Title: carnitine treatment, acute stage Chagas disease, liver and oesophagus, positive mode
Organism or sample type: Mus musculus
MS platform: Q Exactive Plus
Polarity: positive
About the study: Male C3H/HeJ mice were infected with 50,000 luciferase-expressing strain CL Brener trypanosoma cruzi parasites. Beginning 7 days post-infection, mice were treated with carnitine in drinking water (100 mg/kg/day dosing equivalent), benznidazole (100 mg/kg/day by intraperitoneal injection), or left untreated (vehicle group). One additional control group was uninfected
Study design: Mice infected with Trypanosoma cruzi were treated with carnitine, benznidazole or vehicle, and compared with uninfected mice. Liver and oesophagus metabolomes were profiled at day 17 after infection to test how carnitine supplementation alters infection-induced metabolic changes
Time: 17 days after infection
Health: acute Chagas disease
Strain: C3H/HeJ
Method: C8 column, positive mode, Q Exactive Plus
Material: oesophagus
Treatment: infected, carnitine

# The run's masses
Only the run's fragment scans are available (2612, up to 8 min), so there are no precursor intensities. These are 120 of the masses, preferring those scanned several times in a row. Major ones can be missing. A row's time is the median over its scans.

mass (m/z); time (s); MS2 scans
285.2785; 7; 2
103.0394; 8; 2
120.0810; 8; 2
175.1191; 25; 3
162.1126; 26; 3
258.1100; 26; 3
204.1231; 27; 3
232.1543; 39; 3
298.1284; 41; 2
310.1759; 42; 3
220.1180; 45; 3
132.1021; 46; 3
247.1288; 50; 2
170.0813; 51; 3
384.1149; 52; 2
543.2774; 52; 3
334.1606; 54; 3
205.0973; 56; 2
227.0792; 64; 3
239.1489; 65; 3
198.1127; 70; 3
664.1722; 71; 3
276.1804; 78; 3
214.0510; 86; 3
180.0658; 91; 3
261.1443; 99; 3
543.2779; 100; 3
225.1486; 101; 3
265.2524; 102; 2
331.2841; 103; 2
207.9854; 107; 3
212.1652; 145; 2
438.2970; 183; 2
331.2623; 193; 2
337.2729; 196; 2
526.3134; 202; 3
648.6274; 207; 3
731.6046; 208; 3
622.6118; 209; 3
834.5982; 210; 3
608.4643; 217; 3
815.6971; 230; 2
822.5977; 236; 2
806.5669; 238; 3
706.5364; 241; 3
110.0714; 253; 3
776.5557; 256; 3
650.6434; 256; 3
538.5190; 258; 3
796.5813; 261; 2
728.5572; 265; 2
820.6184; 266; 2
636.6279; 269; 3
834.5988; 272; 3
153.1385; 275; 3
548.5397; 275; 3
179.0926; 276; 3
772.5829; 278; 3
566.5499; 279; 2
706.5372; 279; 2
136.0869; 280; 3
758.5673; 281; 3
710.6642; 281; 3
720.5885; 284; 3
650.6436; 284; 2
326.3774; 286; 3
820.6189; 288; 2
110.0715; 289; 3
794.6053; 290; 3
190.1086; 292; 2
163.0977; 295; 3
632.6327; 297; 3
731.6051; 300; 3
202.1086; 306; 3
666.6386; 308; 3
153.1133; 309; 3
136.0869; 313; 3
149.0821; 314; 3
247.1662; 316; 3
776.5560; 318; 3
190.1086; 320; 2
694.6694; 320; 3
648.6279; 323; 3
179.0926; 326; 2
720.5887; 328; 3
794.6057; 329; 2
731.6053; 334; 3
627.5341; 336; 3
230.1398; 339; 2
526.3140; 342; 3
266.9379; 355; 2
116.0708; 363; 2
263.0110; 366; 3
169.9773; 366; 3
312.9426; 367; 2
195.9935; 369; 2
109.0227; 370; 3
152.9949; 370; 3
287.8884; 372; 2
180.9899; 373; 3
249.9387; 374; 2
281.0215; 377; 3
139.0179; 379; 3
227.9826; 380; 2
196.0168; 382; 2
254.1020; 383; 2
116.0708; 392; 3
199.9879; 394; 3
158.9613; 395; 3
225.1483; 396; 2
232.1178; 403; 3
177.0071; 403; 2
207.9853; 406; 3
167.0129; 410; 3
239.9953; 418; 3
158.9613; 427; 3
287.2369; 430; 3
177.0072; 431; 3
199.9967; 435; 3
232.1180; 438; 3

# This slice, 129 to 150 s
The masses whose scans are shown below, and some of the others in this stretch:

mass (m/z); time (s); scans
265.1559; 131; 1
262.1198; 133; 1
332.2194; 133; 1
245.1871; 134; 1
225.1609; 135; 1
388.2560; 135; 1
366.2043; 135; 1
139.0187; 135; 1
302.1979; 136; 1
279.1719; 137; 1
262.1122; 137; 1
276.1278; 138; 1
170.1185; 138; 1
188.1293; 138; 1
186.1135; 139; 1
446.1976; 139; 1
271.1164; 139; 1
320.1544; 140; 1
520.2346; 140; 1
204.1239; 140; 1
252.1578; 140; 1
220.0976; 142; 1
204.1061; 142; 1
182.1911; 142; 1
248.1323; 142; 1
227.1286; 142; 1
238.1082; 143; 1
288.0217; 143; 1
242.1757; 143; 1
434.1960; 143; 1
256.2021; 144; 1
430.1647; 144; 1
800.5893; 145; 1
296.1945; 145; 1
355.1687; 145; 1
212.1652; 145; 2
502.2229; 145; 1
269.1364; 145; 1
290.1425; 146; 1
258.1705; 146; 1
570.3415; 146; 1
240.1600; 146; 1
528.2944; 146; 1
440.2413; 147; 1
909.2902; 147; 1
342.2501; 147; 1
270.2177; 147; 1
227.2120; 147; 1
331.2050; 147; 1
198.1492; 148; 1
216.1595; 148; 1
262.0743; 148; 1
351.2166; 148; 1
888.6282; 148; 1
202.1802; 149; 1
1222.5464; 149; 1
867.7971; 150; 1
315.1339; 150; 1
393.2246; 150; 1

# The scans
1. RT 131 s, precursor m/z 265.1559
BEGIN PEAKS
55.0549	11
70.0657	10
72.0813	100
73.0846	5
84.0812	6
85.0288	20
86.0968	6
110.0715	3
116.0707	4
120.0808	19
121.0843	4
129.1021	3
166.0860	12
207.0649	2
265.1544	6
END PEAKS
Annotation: [M+H]+ of C14H20N2O3. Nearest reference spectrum Valylphenylalanine, CC(C)C(N)C(=O)NC(Cc1ccccc1)C(=O)O; the fit is partial, so an isomer is as likely.
Fragment ions:
55.0549 C4H7+
70.0657 C4H8N+
72.0813 C4H10N+
84.0812 C5H10N+
86.0968 C5H12N+
116.0707 C5H10NO2+
120.0808 C8H10N+
166.0860 C9H12NO2+ (C5H9NO lost)
265.1544 C14H21N2O3+ (precursor)

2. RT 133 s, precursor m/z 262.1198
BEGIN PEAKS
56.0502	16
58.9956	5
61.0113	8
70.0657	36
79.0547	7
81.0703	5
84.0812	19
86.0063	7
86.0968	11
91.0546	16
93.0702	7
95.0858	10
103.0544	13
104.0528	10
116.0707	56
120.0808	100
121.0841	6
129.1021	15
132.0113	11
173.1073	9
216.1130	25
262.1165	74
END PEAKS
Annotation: Tentative formulas, best first: C11H21NO4P+ 0.25. Low-mass fragments fit 173.1073 C11H13N2+, 120.0808 C8H10N+, 116.0707 C5H10NO2+, 103.0544 C8H7+, 95.0858 C7H11+, 93.0702 C7H9+, 91.0546 C7H7+, 86.0968 C5H12N+, 84.0812 C5H10N+, 79.0547 C6H7+, 70.0657 C4H8N+, 56.0502 C3H6N+. Often a marker: 120.0808 (phenylalanine immonium), 91.0546 (benzyl or tropylium), 84.0812 (lysine or pipecolate immonium); isomers are possible.

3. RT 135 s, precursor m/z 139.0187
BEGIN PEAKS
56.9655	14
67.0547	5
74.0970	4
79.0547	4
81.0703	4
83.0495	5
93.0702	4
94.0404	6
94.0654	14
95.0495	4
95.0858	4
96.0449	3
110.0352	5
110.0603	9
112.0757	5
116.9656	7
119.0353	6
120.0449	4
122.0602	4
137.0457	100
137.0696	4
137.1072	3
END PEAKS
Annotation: Likely inorganic or metal-containing ion. This scan alone may not settle the call. (p = 0.64)

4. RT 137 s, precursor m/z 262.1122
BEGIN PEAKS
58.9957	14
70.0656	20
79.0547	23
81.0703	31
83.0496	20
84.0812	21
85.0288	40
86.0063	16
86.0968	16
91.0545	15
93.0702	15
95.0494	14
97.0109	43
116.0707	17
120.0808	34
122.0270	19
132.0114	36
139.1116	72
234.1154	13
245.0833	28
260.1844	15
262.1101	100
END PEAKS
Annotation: Low-mass fragments fit 120.0808 C8H10N+, 116.0707 C5H10NO2+, 95.0494 C6H7O+, 93.0702 C7H9+, 91.0545 C7H7+, 86.0968 C5H12N+, 85.0288 C4H5O2+, 84.0812 C5H10N+, 83.0496 C5H7O+, 81.0703 C6H9+, 79.0547 C6H7+, 70.0656 C4H8N+. Often a marker: 120.0808 (phenylalanine immonium), 91.0545 (benzyl or tropylium), 86.0968 (leucine or isoleucine immonium); isomers are possible.

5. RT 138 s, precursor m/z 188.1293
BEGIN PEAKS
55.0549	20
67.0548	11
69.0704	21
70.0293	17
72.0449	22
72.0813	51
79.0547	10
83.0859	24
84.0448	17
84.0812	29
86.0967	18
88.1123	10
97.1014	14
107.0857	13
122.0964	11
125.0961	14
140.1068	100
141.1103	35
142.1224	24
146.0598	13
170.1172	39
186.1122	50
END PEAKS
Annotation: Tentative composition C9H18NO3+. (p = 0.90).
Fragment ions:
55.0549 C4H7+
67.0548 C5H7+
69.0704 C5H9+
70.0293 C3H4NO+
72.0449 C3H6NO+
72.0813 C4H10N+
79.0547 C6H7+
83.0859 C6H11+
84.0448 C4H6NO+
84.0812 C5H10N+
86.0967 C5H12N+
88.1123 C5H14N+
97.1014 C7H13+ (C2H5NO3 lost)
107.0857 C8H11+
122.0964 C8H12N+
125.0961 C8H13O+ (CH5NO2 lost)
140.1068 C8H14NO+ (CH4O2 lost)
142.1224 C8H16NO+ (CH2O2 lost)
170.1172 C9H16NO2+ (H2O lost)

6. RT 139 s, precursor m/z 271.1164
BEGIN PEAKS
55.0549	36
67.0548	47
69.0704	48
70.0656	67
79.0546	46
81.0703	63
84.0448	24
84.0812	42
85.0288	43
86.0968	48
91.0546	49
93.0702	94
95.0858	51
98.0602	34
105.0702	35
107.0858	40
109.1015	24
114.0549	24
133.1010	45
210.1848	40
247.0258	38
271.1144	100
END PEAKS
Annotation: Neutral losses: C6H8O6 to 95.0858, C6H12O6 to 91.0546. Low-mass fragments fit 133.1010 C10H13+, 114.0549 C5H8NO2+, 109.1015 C8H13+, 107.0858 C8H11+, 105.0702 C8H9+, 95.0858 C7H11+, 93.0702 C7H9+, 91.0546 C7H7+, 86.0968 C5H12N+, 85.0288 C4H5O2+, 84.0812 C5H10N+, 84.0448 C4H6NO+, 81.0703 C6H9+, 79.0546 C6H7+, 70.0656 C4H8N+, 69.0704 C5H9+, 67.0548 C5H7+, 55.0549 C4H7+. Often a marker: 91.0546 (benzyl or tropylium), 86.0968 (leucine or isoleucine immonium), 84.0812 (lysine or pipecolate immonium); isomers are possible.

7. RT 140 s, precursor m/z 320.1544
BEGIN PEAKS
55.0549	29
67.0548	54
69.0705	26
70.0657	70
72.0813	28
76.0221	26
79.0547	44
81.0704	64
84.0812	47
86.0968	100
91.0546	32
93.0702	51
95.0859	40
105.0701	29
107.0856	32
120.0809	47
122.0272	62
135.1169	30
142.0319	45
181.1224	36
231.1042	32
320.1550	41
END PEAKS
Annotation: Low-mass fragments fit 135.1169 C10H15+, 120.0809 C8H10N+, 107.0856 C8H11+, 105.0701 C8H9+, 95.0859 C7H11+, 93.0702 C7H9+, 91.0546 C7H7+, 86.0968 C5H12N+, 84.0812 C5H10N+, 81.0704 C6H9+, 79.0547 C6H7+, 72.0813 C4H10N+, 70.0657 C4H8N+, 69.0705 C5H9+, 67.0548 C5H7+, 55.0549 C4H7+. Often a marker: 120.0809 (phenylalanine immonium), 91.0546 (benzyl or tropylium), 86.0968 (leucine or isoleucine immonium); isomers are possible.

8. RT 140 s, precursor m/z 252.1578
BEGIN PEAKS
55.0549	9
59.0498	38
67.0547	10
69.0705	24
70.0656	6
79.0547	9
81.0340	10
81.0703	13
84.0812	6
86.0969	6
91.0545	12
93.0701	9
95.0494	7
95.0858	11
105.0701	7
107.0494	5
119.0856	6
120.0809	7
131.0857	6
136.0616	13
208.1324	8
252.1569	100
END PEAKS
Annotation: Tentative composition C12H23NNaO3+. This ion alone may not settle the call. (p = 0.65).
Fragment ions:
55.0549 C4H7+
59.0498 C3H7O+
67.0547 C5H7+
69.0705 C5H9+
70.0656 C4H8N+
79.0547 C6H7+
81.0340 C5H5O+
81.0703 C6H9+
84.0812 C5H10N+
86.0969 C5H12N+
91.0545 C7H7+
93.0701 C7H9+
95.0494 C6H7O+
95.0858 C7H11+
105.0701 C8H9+
107.0494 C7H7O+
119.0856 C9H11+
120.0809 C8H10N+
131.0857 C10H11+
208.1324 C10H19NNaO2+ (C2H4O lost)
252.1569 C12H23NNaO3+ (precursor)

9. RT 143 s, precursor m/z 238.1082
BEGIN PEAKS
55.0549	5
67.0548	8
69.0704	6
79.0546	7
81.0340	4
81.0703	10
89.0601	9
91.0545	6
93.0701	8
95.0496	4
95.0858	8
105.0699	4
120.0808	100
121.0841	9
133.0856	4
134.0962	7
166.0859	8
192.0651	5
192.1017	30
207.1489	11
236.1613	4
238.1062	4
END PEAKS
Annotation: Tentative composition C12H16NO4+. (p = 0.80).
Candidates for C12H15NO4 [M+H]+, with the chance of each:
0.14 N-lactoyl-phenylalanine, CC(O)C(=O)NC(Cc1ccccc1)C(=O)O
0.07 2-[(2-methoxyacetyl)amino]-3-phenylpropanoic acid, COCC(=O)NC(Cc1ccccc1)C(=O)O
0.04 2-(ethoxycarbonylamino)-3-phenylpropanoic acid, CCOC(=O)NC(Cc1ccccc1)C(=O)O
0.75 not listed
Fragment ions:
55.0549 C4H7+
67.0548 C5H7+
69.0704 C5H9+
79.0546 C6H7+
81.0340 C5H5O+
81.0703 C6H9+
89.0601 C4H9O2+
91.0545 C7H7+
93.0701 C7H9+
95.0496 C6H7O+
95.0858 C7H11+
105.0699 C8H9+
120.0808 C8H10N+
133.0856 C6H13O3+
134.0962 C9H12N+
166.0859 C9H12NO2+ (C3H4O2 lost)
192.0651 C10H10NO3+ (C2H6O lost)
192.1017 C11H14NO2+ (CH2O2 lost)
238.1062 C12H16NO4+ (precursor)

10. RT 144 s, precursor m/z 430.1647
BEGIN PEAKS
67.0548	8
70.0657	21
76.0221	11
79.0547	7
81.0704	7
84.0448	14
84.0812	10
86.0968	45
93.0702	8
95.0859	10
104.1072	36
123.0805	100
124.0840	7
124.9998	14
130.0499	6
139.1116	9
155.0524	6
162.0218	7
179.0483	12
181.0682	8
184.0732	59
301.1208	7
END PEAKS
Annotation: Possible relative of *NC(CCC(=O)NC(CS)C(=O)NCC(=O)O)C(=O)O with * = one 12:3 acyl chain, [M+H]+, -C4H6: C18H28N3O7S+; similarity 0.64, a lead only. Tentative formulas, best first: C18H28N3O7S+ 0.09. Low-mass fragments fit 130.0499 C5H8NO3+, 104.1072 C5H14NO+, 95.0859 C7H11+, 93.0702 C7H9+, 86.0968 C5H12N+, 84.0812 C5H10N+, 84.0448 C4H6NO+, 81.0704 C6H9+, 79.0547 C6H7+, 70.0657 C4H8N+, 67.0548 C5H7+. Often a marker: 104.1072 (choline), 70.0657 (proline immonium); isomers are possible.

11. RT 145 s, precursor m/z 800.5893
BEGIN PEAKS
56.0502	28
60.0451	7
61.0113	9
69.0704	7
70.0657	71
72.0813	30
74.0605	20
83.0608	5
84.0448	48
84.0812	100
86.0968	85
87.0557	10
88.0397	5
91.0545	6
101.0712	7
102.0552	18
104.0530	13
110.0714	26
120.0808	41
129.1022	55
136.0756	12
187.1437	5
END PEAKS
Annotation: Low-mass fragments fit 120.0808 C8H10N+, 110.0714 C5H8N3+, 102.0552 C4H8NO2+, 101.0712 C4H9N2O+, 91.0545 C7H7+, 87.0557 C3H7N2O+, 86.0968 C5H12N+, 84.0812 C5H10N+, 84.0448 C4H6NO+, 83.0608 C4H7N2+, 74.0605 C3H8NO+, 72.0813 C4H10N+, 70.0657 C4H8N+, 69.0704 C5H9+, 60.0451 C2H6NO+, 56.0502 C3H6N+. Often a marker: 120.0808 (phenylalanine immonium), 110.0714 (histidine immonium), 86.0968 (leucine or isoleucine immonium); isomers are possible.

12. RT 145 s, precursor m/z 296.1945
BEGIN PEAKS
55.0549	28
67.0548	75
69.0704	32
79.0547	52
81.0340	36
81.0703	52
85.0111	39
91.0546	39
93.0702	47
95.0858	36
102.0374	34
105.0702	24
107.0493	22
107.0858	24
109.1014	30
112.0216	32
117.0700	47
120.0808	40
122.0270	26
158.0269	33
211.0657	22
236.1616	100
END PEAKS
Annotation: Low-mass fragments fit 109.1014 C8H13+, 95.0858 C7H11+, 93.0702 C7H9+, 91.0546 C7H7+, 81.0703 C6H9+, 81.0340 C5H5O+, 79.0547 C6H7+, 69.0704 C5H9+, 67.0548 C5H7+, 55.0549 C4H7+. Often a marker: 91.0546 (benzyl or tropylium); isomers are possible.

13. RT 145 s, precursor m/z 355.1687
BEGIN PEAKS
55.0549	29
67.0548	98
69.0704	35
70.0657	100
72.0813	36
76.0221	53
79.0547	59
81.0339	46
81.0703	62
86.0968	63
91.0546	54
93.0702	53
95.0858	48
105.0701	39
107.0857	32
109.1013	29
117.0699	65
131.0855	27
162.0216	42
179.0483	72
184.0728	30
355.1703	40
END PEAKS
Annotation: Tentative formulas, best first: C17H27N2O4S+ 0.46. Low-mass fragments fit 131.0855 C10H11+, 117.0699 C9H9+, 109.1013 C8H13+, 107.0857 C8H11+, 105.0701 C8H9+, 95.0858 C7H11+, 93.0702 C7H9+, 91.0546 C7H7+, 86.0968 C5H12N+, 81.0703 C6H9+, 81.0339 C5H5O+, 79.0547 C6H7+, 72.0813 C4H10N+, 70.0657 C4H8N+, 69.0704 C5H9+, 67.0548 C5H7+, 55.0549 C4H7+. Often a marker: 91.0546 (benzyl or tropylium), 70.0657 (proline immonium); isomers are possible.

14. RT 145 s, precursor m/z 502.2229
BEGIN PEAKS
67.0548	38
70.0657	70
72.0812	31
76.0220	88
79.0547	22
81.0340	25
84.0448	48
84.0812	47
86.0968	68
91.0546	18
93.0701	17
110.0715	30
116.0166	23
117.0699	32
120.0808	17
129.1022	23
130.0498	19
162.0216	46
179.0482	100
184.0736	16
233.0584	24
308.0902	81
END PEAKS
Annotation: Tentative composition C22H36N3O8S+. (p = 0.64).
Fragment ions:
67.0548 C5H7+
70.0657 C4H8N+
72.0812 C4H10N+
76.0220 C2H6NS+
79.0547 C6H7+
81.0340 C5H5O+
84.0448 C4H6NO+
84.0812 C5H10N+
86.0968 C5H12N+
91.0546 C7H7+
93.0701 C7H9+
110.0715 C5H8N3+
116.0166 C4H6NOS+
117.0699 C9H9+
120.0808 C8H10N+
129.1022 C6H13N2O+
130.0498 C5H8NO3+
179.0482 C5H11N2O3S+

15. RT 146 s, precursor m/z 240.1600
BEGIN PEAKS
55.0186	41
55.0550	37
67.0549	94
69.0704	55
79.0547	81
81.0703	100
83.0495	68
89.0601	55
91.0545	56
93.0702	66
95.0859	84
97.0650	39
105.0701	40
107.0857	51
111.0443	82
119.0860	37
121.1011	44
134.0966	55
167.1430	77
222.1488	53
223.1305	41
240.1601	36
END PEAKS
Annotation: Composition C13H22NO3+; not identified further. (p = 0.92).
Fragment ions:
55.0186 C3H3O+
55.0550 C4H7+
67.0549 C5H7+
69.0704 C5H9+
79.0547 C6H7+
81.0703 C6H9+
83.0495 C5H7O+
91.0545 C7H7+
93.0702 C7H9+
95.0859 C7H11+
97.0650 C6H9O+
105.0701 C8H9+
107.0857 C8H11+
111.0443 C6H7O2+
119.0860 C9H11+
121.1011 C9H13+
134.0966 C9H12N+
167.1430 C11H19O+ (C2H3NO2 lost)
222.1488 C13H20NO2+ (H2O lost)
240.1601 C13H22NO3+ (precursor)

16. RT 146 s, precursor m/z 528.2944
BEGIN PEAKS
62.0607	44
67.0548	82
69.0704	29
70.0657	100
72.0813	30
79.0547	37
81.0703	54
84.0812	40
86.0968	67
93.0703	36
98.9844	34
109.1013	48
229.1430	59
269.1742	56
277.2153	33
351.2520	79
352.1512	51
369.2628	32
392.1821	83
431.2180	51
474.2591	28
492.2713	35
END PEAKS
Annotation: Low-mass fragments fit 109.1013 C8H13+, 93.0703 C7H9+, 86.0968 C5H12N+, 84.0812 C5H10N+, 81.0703 C6H9+, 79.0547 C6H7+, 72.0813 C4H10N+, 70.0657 C4H8N+, 69.0704 C5H9+, 67.0548 C5H7+, 62.0607 C2H8NO+. Often a marker: 84.0812 (lysine or pipecolate immonium), 70.0657 (proline immonium); isomers are possible.

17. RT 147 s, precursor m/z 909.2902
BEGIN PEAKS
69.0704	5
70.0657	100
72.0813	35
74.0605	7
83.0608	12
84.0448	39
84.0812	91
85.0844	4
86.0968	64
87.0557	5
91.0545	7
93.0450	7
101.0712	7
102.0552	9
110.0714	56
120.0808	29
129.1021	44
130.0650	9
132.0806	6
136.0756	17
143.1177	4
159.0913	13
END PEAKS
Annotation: Low-mass fragments fit 159.0913 C10H11N2+, 132.0806 C9H10N+, 130.0650 C9H8N+, 120.0808 C8H10N+, 110.0714 C5H8N3+, 102.0552 C4H8NO2+, 101.0712 C4H9N2O+, 93.0450 C5H5N2+, 91.0545 C7H7+, 87.0557 C3H7N2O+, 86.0968 C5H12N+, 84.0812 C5H10N+, 84.0448 C4H6NO+, 83.0608 C4H7N2+, 74.0605 C3H8NO+, 72.0813 C4H10N+, 70.0657 C4H8N+. Often a marker: 120.0808 (phenylalanine immonium), 110.0714 (histidine immonium), 86.0968 (leucine or isoleucine immonium); isomers are possible.

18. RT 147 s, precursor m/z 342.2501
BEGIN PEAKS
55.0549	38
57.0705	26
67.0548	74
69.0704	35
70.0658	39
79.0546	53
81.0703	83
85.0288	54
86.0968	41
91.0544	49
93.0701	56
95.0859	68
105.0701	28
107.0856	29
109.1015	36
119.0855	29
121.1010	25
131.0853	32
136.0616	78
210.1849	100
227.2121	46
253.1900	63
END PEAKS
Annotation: Low-mass fragments fit 131.0853 C10H11+, 121.1010 C9H13+, 119.0855 C9H11+, 109.1015 C8H13+, 107.0856 C8H11+, 105.0701 C8H9+, 95.0859 C7H11+, 93.0701 C7H9+, 91.0544 C7H7+, 86.0968 C5H12N+, 85.0288 C4H5O2+, 81.0703 C6H9+, 79.0546 C6H7+, 70.0658 C4H8N+, 69.0704 C5H9+, 67.0548 C5H7+, 57.0705 C4H9+, 55.0549 C4H7+. Often a marker: 91.0544 (benzyl or tropylium), 86.0968 (leucine or isoleucine immonium), 70.0658 (proline immonium); isomers are possible.

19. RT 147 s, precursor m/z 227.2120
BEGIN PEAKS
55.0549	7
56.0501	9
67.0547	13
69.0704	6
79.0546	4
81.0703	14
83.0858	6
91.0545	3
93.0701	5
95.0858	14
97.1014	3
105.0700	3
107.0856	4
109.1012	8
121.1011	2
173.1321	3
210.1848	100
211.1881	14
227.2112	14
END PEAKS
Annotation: Composition C13H27N2O+; not identified further. (p = 0.95).
Fragment ions:
55.0549 C4H7+
56.0501 C3H6N+
67.0547 C5H7+
69.0704 C5H9+
81.0703 C6H9+
83.0858 C6H11+
93.0701 C7H9+
95.0858 C7H11+
107.0856 C8H11+
109.1012 C8H13+
210.1848 C13H24NO+ (NH3 lost)
227.2112 C13H27N2O+ (precursor)

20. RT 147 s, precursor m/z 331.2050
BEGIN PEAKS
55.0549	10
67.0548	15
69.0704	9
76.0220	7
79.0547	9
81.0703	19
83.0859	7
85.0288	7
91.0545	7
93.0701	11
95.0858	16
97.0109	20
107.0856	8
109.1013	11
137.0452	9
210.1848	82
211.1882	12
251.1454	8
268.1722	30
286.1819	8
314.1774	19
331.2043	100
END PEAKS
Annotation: C16H31N2O3S+; most likely C16H30N2O3S as [M+H]+. No structure assigned. (p = 0.82).
Fragment ions:
55.0549 C4H7+
67.0548 C5H7+
69.0704 C5H9+
76.0220 C2H6NS+
79.0547 C6H7+
81.0703 C6H9+
83.0859 C6H11+
85.0288 C4H5O2+
91.0545 C7H7+
93.0701 C7H9+
95.0858 C7H11+
97.0109 C5H5S+
107.0856 C8H11+
109.1013 C8H13+
210.1848 C13H24NO+
268.1722 C15H26NOS+ (CH5NO2 lost)
314.1774 C16H28NO3S+ (NH3 lost)
331.2043 C16H31N2O3S+ (precursor)

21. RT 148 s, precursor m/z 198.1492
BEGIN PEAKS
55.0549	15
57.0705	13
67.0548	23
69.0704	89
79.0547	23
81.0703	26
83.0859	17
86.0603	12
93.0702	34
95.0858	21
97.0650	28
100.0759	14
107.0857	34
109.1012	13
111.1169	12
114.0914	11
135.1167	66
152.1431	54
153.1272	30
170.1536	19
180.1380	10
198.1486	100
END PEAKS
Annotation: Tentative composition C11H20NO2+. (p = 0.72).
Fragment ions:
55.0549 C4H7+
57.0705 C4H9+
67.0548 C5H7+
69.0704 C5H9+
79.0547 C6H7+
81.0703 C6H9+
83.0859 C6H11+
86.0603 C4H8NO+
93.0702 C7H9+
95.0858 C7H11+
97.0650 C6H9O+
100.0759 C5H10NO+ (C6H10O lost)
107.0857 C8H11+ (C3H9NO2 lost)
109.1012 C8H13+ (C3H7NO2 lost)
111.1169 C8H15+ (C3H5NO2 lost)
114.0914 C6H12NO+ (C5H8O lost)
135.1167 C10H15+ (CH5NO2 lost)
152.1431 C10H18N+ (CH2O2 lost)
153.1272 C10H17O+ (CH3NO lost)
170.1536 C10H20NO+ (CO lost)
180.1380 C11H18NO+ (H2O lost)
198.1486 C11H20NO2+ (precursor)

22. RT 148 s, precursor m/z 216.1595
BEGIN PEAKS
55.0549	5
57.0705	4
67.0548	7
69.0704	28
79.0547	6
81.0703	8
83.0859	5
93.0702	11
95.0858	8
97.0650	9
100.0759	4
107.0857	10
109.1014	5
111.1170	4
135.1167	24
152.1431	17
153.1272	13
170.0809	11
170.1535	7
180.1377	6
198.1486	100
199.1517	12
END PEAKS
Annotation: C11H22NO3+; most likely C11H21NO3 as [M+H]+. No structure assigned. (p = 0.95).
Fragment ions:
55.0549 C4H7+
57.0705 C4H9+
67.0548 C5H7+
69.0704 C5H9+
79.0547 C6H7+
81.0703 C6H9+
83.0859 C6H11+
93.0702 C7H9+
95.0858 C7H11+
97.0650 C6H9O+
100.0759 C5H10NO+
107.0857 C8H11+
109.1014 C8H13+
135.1167 C10H15+
152.1431 C10H18N+ (CH2O2 + H2O lost)
153.1272 C10H17O+ (CH5NO2 lost)
170.1535 C10H20NO+ (CH2O2 lost)
180.1377 C11H18NO+ (2 H2O lost)
198.1486 C11H20NO2+ (H2O lost)

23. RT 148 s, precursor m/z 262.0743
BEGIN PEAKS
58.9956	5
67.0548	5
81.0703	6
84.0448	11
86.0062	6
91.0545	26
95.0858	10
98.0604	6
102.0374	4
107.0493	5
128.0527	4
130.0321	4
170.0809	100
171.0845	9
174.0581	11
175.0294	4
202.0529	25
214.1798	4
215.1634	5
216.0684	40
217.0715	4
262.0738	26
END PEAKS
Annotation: Composition C10H16NO5S+; not identified further. (p = 0.97).
Candidates for C10H17NO6S [M+H-H2O]+, with the chance of each:
0.06 O=C(O)CCCC(NC(CCS)C(=O)O)C(=O)O
0.04 CSCCC(NC(CCC(=O)O)C(=O)O)C(=O)O
0.90 not listed
Fragment ions:
58.9956 C2H3S+
67.0548 C5H7+
81.0703 C6H9+
84.0448 C4H6NO+
86.0062 C3H4NS+
91.0545 C7H7+
95.0858 C7H11+
98.0604 C5H8NO+
102.0374 C4H8NS+
107.0493 C7H7O+
128.0527 C6H10NS+
130.0321 C5H8NOS+
170.0809 C8H12NO3+ (C2H4O2S lost)
174.0581 C7H12NO2S+ (C3H4O3 lost)
202.0529 C8H12NO3S+ (C2H4O2 lost)
216.0684 C9H14NO3S+ (CH2O2 lost)
262.0738 C10H16NO5S+ (precursor)

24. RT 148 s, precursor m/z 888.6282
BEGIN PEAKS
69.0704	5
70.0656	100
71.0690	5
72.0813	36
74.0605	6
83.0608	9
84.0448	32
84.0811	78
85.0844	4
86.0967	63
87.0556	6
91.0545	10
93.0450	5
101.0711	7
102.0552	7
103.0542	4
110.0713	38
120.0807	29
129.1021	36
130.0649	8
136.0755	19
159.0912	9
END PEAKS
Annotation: Low-mass fragments fit 159.0912 C10H11N2+, 130.0649 C9H8N+, 120.0807 C8H10N+, 110.0713 C5H8N3+, 102.0552 C4H8NO2+, 101.0711 C4H9N2O+, 93.0450 C5H5N2+, 91.0545 C7H7+, 87.0556 C3H7N2O+, 86.0967 C5H12N+, 84.0811 C5H10N+, 84.0448 C4H6NO+, 83.0608 C4H7N2+, 74.0605 C3H8NO+, 72.0813 C4H10N+, 70.0656 C4H8N+, 69.0704 C5H9+. Often a marker: 120.0807 (phenylalanine immonium), 110.0713 (histidine immonium), 86.0967 (leucine or isoleucine immonium); isomers are possible.

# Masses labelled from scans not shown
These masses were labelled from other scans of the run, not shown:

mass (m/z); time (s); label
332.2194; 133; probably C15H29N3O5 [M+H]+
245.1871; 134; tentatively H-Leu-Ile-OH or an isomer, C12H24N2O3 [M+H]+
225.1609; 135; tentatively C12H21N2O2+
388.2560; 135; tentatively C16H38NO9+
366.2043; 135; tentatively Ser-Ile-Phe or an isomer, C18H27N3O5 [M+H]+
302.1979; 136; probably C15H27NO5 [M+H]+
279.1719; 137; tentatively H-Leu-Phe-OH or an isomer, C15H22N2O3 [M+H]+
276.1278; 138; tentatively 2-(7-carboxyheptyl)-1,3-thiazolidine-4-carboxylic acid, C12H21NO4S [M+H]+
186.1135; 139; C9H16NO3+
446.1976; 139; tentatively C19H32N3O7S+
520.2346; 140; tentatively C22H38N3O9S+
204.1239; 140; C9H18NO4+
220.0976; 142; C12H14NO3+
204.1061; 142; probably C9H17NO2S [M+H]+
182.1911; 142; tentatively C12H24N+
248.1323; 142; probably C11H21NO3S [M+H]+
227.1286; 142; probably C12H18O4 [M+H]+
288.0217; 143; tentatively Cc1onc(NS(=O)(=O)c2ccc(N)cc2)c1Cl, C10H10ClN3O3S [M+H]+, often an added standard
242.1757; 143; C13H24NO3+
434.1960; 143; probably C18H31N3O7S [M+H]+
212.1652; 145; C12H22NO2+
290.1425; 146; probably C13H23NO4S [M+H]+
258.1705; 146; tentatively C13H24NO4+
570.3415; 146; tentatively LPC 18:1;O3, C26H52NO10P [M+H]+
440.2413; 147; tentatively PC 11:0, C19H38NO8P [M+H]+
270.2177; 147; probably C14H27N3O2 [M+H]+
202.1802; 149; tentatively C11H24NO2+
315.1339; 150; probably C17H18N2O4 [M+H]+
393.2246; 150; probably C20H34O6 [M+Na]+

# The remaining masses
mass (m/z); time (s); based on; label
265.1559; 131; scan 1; tentatively Valylphenylalanine or an isomer, C14H20N2O3 [M+H]+
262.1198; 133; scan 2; unknown
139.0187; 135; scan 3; probably an inorganic or metal-containing ion
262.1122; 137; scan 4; unknown
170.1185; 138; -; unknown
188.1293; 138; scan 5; tentatively C9H18NO3+
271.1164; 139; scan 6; unknown
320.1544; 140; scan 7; unknown
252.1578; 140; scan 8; tentatively C12H23NNaO3+
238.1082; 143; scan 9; tentatively C12H16NO4+
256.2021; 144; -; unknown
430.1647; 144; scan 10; unknown
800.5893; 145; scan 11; unknown
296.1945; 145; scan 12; unknown
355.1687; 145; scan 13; unknown
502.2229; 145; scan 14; tentatively C22H36N3O8S+
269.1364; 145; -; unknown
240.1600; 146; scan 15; C13H22NO3+
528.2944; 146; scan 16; unknown
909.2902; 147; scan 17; unknown
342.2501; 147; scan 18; unknown
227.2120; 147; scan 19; C13H27N2O+
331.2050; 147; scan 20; probably C16H30N2O3S [M+H]+
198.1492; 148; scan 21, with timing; probably [M+H-H2O]+ of the molecule that gives 216.1595 (C11H21NO3)
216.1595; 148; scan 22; probably C11H21NO3 [M+H]+
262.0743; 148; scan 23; C10H16NO5S+
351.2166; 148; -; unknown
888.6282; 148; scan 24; unknown
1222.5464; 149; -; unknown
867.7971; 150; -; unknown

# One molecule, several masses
- At 148 s, 2 masses probably come from one molecule, C11H21NO3: 216.1595 [M+H]+ and 198.1492 [M+H-H2O]+.